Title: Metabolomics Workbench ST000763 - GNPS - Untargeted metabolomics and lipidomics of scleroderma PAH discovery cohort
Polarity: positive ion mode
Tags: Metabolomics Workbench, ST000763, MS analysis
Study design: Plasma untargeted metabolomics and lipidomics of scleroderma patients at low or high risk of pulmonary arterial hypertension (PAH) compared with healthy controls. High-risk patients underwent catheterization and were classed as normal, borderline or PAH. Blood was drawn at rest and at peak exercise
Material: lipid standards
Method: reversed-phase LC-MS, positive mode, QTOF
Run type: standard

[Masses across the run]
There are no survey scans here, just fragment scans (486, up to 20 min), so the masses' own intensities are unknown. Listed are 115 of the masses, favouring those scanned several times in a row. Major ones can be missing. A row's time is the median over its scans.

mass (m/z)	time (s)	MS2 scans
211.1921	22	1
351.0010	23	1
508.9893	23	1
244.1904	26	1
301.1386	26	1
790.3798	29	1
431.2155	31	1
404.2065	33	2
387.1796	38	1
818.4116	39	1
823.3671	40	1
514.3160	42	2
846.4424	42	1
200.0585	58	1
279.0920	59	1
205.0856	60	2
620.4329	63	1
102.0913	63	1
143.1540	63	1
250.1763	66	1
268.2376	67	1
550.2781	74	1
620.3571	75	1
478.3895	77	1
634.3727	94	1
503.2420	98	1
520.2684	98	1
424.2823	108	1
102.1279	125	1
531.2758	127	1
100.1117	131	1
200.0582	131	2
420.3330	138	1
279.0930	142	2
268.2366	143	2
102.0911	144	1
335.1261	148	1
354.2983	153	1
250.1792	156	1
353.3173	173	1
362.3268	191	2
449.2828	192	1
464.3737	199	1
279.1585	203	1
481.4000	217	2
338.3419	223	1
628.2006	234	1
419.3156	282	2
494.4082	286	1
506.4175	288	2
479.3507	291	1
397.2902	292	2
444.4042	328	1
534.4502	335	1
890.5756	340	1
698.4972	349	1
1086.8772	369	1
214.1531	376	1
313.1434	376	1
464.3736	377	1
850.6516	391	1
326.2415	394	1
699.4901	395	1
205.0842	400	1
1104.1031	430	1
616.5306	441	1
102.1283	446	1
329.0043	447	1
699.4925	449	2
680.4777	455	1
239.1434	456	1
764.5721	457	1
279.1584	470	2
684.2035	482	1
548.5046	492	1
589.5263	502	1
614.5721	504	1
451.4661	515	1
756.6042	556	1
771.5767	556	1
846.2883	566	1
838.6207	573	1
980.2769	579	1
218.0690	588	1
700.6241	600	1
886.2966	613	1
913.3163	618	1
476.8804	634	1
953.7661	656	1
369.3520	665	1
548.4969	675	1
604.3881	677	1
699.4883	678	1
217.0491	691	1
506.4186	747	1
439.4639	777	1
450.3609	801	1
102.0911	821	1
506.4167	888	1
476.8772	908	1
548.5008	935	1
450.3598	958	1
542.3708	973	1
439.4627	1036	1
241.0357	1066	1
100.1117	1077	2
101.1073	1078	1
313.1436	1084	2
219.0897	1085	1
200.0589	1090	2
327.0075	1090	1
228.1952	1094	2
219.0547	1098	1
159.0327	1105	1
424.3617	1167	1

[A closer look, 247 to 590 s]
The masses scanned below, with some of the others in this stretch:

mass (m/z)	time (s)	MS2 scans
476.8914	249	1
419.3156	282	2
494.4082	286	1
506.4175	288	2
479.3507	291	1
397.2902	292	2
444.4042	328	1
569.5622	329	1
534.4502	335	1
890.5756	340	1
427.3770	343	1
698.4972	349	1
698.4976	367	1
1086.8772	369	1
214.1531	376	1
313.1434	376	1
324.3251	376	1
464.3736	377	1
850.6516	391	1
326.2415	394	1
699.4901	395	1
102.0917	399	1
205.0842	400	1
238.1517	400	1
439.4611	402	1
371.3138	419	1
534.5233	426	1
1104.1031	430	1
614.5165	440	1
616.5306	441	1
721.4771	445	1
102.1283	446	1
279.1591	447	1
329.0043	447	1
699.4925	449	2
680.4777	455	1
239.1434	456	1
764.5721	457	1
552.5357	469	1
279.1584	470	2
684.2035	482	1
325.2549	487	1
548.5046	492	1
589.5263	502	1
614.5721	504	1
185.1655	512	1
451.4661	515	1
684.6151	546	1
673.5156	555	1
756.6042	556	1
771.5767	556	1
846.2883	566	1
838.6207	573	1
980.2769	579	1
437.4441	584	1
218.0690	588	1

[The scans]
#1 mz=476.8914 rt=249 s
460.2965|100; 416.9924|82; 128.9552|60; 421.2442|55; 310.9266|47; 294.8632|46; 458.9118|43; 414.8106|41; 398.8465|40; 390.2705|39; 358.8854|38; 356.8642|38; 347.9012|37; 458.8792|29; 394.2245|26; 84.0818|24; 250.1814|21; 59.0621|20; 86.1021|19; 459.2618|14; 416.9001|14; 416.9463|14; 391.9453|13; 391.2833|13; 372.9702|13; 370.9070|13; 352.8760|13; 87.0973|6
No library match. No formula scored well. Neutral losses: H2O to 458.8792, C6H6 to 398.8465. By mass alone: 84.0818 C5H10N+. Possible markers: 84.0818 (lysine or pipecolate immonium).

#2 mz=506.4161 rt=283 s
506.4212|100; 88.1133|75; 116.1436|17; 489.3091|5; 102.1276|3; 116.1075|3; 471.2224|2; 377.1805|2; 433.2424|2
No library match. No formula scored well. By mass alone: 116.1436 C7H18N+, 88.1133 C5H14N+.

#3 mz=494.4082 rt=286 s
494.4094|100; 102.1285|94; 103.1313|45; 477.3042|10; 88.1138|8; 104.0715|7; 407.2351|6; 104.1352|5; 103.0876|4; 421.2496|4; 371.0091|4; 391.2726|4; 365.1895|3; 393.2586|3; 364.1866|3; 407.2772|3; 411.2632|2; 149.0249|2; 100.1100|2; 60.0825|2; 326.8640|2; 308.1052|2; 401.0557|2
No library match. No formula scored well. By mass alone: 104.0715 C4H10NO2+, 102.1285 C6H16N+.

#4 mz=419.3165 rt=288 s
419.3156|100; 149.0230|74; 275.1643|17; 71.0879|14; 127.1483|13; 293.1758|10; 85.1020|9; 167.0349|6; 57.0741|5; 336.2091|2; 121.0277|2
[M+H]+ of C26H42O4; probably Diisononyl phthalate, CC(C)CCCCCCOC(=O)c1ccccc1C(=O)OCCCCCCC(C)C or a near isomer. Class: Benzene and substituted derivatives.
Peak formulas, by exact mass:
- 419.3156 = C26H43O4+ (precursor)
- 293.1758 = C17H25O4+ (C9H18 lost)
- 275.1643 = C17H23O3+ (C9H20O lost)
- 167.0349 = C8H7O4+
- 149.0230 = C8H5O3+
- 127.1483 = C9H19+
- 85.1020 = C6H13+

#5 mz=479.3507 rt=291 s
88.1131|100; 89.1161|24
Ion formula probably C27H52KO4+. This ion alone may not settle the call. Much of the strong signal is not assigned to this ion.

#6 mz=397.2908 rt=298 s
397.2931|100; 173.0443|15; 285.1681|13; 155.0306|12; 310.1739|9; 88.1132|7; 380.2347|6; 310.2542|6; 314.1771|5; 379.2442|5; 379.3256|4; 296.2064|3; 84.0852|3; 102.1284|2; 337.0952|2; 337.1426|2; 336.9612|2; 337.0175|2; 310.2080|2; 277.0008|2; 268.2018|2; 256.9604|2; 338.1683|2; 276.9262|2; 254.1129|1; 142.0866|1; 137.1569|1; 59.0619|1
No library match. No formula scored well. By mass alone: 102.1284 C6H16N+, 88.1132 C5H14N+.

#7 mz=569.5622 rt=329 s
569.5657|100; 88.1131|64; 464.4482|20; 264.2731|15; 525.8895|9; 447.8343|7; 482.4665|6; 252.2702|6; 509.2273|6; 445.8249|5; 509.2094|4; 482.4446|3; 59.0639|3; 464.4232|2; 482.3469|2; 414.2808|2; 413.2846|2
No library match. Candidate ion formulas, none certain: C35H73N2O3+, score 0.16. By mass alone: 88.1131 C5H14N+.

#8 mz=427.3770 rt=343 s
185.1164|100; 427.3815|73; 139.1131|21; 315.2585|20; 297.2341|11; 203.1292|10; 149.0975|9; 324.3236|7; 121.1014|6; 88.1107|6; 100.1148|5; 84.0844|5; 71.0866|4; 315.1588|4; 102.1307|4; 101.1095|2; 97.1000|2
Ion C26H51O4+, likely [M+H]+ of C26H50O4; structure open. Class: Fatty Acyls. A better scan would help confirm this.
Chance of each structure for C26H50O4 [M+H]+:
- bis (2ethylhexyl) sebacate, CCCCC(CC)COC(=O)CCCCCCCCC(=O)OCC(CC)CCCC: 6%
- Dioctyl sebacate, CCCCCCCCOC(=O)CCCCCCCCC(=O)OCCCCCCCC: 5%
- something else: 89%
Peak formulas, by exact mass:
- 427.3815 = C26H51O4+ (precursor)
- 203.1292 = C10H19O4+
- 185.1164 = C10H17O3+
- 121.1014 = C9H13+

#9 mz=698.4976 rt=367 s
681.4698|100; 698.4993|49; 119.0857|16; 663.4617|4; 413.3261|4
Ion formula probably C42H68NO7+.
Chance of each structure for C42H64O7 [M+NH4]+:
- CCCCCCCCCCCCCCCCCC(=O)OCC(O)C1OC(c2ccc(C)c(C)c2)OC2COC(c3ccc(C)c(C)c3)OC21: 14%
- something else: 86%
Peak formulas, by exact mass:
- 698.4993 = C42H68NO7+ (precursor)
- 681.4698 = C42H65O7+ (NH3 lost)
- 119.0857 = C9H11+

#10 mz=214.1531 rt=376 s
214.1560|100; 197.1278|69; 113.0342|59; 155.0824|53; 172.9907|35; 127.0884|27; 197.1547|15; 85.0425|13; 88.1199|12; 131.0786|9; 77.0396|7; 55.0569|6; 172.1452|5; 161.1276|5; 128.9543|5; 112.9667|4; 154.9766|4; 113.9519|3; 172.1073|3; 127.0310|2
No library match. No formula scored well. Neutral losses: NH3 to 197.1278. By mass alone: 113.0342 C4H5N2O2+.

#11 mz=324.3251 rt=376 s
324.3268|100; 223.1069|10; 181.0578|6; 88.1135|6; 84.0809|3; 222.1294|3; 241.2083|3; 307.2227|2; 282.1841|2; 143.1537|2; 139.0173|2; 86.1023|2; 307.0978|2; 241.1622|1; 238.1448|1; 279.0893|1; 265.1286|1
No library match. No formula scored well. By mass alone: 84.0809 C5H10N+. Possible markers: 84.0809 (lysine or pipecolate immonium).

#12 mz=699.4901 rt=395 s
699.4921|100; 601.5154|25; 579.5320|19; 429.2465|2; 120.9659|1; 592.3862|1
Ion C37H73NaO8P+, likely [M+Na]+ of C37H73O8P; structure open. Class: Glycerophospholipids.
Peak formulas, by exact mass:
- 699.4921 = C37H73NaO8P+ (precursor)
- 601.5154 = C37H70NaO4+ (H3PO4 lost)
- 579.5320 = C35H72NaO4+ (C2HO4P lost)

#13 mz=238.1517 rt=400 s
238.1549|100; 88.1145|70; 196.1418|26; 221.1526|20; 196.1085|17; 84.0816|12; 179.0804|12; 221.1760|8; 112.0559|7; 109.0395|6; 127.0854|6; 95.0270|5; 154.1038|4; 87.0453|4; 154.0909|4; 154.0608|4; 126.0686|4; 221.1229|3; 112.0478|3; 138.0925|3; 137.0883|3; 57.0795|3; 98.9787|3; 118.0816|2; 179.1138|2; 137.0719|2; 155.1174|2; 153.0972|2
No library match. No formula scored well. Neutral losses: C2H2O to 196.1418. By mass alone: 84.0816 C5H10N+. Possible markers: 84.0816 (lysine or pipecolate immonium).

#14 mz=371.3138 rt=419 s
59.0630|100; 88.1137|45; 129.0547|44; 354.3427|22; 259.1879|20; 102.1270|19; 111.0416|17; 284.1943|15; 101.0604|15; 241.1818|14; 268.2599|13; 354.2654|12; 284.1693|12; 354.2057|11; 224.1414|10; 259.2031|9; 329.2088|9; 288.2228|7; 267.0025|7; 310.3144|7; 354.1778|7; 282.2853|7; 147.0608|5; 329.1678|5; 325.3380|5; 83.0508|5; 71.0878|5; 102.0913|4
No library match. No formula scored well. By mass alone: 102.1270 C6H16N+, 101.0604 C5H9O2+.

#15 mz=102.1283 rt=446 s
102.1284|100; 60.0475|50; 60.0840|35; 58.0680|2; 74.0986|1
Ion formula probably C6H16N+.

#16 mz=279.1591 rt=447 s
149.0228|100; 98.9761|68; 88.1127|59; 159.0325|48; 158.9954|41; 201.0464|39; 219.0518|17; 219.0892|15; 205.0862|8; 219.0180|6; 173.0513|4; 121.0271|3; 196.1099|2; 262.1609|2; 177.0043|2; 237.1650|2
Probably not a sample metabolite as such: calcium adduct ion, CaC10H27N2O4+.

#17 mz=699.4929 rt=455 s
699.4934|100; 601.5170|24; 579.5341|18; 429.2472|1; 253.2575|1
Ion C37H73NaO8P+, likely [M+Na]+ of C37H73O8P; structure open. Class: Glycerophospholipids.
Peak formulas, by exact mass:
- 699.4934 = C37H73NaO8P+ (precursor)
- 601.5170 = C37H70NaO4+ (H3PO4 lost)
- 579.5341 = C35H72NaO4+ (C2HO4P lost)

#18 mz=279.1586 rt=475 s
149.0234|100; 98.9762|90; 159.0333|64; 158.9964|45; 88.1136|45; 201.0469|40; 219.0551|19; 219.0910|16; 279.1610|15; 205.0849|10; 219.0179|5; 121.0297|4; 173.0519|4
Probably not a sample metabolite as such: calcium adduct ion, CaC10H27N2O4+.

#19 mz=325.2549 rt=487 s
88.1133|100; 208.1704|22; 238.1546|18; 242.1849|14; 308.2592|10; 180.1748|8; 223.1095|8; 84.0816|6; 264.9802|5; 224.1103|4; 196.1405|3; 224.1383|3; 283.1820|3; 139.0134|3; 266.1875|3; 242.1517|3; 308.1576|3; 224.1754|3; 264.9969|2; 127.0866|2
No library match. No formula scored well. By mass alone: 88.1133 C5H14N+, 84.0816 C5H10N+.

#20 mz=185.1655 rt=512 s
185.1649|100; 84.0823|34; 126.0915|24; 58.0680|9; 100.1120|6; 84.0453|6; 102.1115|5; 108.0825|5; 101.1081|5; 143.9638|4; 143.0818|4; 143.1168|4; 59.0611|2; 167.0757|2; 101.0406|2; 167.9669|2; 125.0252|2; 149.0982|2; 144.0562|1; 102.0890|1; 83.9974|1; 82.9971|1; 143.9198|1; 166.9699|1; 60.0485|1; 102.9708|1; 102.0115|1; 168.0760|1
Ion formula probably C10H21N2O+. A better scan would help confirm this.

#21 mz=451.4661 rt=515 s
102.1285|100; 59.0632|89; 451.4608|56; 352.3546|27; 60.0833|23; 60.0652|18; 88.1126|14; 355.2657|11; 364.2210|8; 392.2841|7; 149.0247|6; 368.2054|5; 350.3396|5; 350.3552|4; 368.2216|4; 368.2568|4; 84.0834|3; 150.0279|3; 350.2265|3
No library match. No formula scored well. By mass alone: 102.1285 C6H16N+, 88.1126 C5H14N+.

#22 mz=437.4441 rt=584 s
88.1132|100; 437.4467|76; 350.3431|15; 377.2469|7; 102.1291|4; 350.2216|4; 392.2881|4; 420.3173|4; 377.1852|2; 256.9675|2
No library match. Candidate ion formulas, none certain: C28H57N2O+, score 0.19. By mass alone: 88.1132 C5H14N+.

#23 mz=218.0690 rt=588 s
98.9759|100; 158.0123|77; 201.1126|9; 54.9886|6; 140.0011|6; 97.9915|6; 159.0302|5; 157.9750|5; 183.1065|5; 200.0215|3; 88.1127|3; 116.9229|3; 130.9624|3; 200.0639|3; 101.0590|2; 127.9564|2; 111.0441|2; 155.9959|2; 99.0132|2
Probably not a sample metabolite as such: calcium adduct ion, CaC7H16NO4+.

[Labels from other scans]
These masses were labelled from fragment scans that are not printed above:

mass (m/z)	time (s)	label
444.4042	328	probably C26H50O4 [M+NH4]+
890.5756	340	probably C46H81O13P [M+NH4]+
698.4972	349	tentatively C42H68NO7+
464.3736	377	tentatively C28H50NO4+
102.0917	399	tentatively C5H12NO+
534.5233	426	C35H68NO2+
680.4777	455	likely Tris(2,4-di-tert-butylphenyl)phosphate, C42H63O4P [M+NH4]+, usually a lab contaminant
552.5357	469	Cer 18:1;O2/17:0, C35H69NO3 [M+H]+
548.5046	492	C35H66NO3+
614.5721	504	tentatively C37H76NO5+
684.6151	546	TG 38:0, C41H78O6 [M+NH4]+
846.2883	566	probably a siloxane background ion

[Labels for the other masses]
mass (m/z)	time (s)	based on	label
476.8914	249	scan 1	not assigned
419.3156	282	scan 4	likely Diisononyl phthalate or an isomer, C26H42O4 [M+H]+, usually a lab contaminant
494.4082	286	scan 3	not assigned
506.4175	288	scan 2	not assigned
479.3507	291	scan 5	tentatively C27H52KO4+ (the spectrum may be mixed)
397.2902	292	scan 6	not assigned
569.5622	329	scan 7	not assigned
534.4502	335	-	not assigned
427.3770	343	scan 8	probably C26H50O4 [M+H]+
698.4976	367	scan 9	tentatively C42H68NO7+
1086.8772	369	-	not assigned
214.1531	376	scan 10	not assigned
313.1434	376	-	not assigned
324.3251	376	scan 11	not assigned
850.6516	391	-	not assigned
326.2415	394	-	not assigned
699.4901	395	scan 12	probably C37H73O8P [M+Na]+
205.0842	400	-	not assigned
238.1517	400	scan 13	not assigned
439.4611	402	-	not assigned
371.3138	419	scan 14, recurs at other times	not assigned (perhaps background, or a peak's tail)
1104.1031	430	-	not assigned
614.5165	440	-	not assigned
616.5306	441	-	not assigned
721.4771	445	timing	probably [M+2Na-H]+ of the molecule that gives 699.4925 (C37H73O8P)
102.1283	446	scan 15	tentatively C6H16N+
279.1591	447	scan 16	probably a calcium adduct ion
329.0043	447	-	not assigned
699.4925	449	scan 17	probably C37H73O8P [M+Na]+
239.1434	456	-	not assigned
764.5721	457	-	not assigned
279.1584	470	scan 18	probably a calcium adduct ion
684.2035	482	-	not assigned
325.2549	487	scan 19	not assigned
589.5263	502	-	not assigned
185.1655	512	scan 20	tentatively C10H21N2O+
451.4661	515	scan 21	not assigned
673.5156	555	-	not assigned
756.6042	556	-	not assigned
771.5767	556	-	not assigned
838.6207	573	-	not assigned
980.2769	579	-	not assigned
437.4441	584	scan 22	not assigned
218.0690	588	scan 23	probably a calcium adduct ion

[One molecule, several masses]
- At 449 s, 2 masses probably come from one molecule, C37H73O8P: 699.4925 [M+Na]+ and 721.4771 [M+2Na-H]+.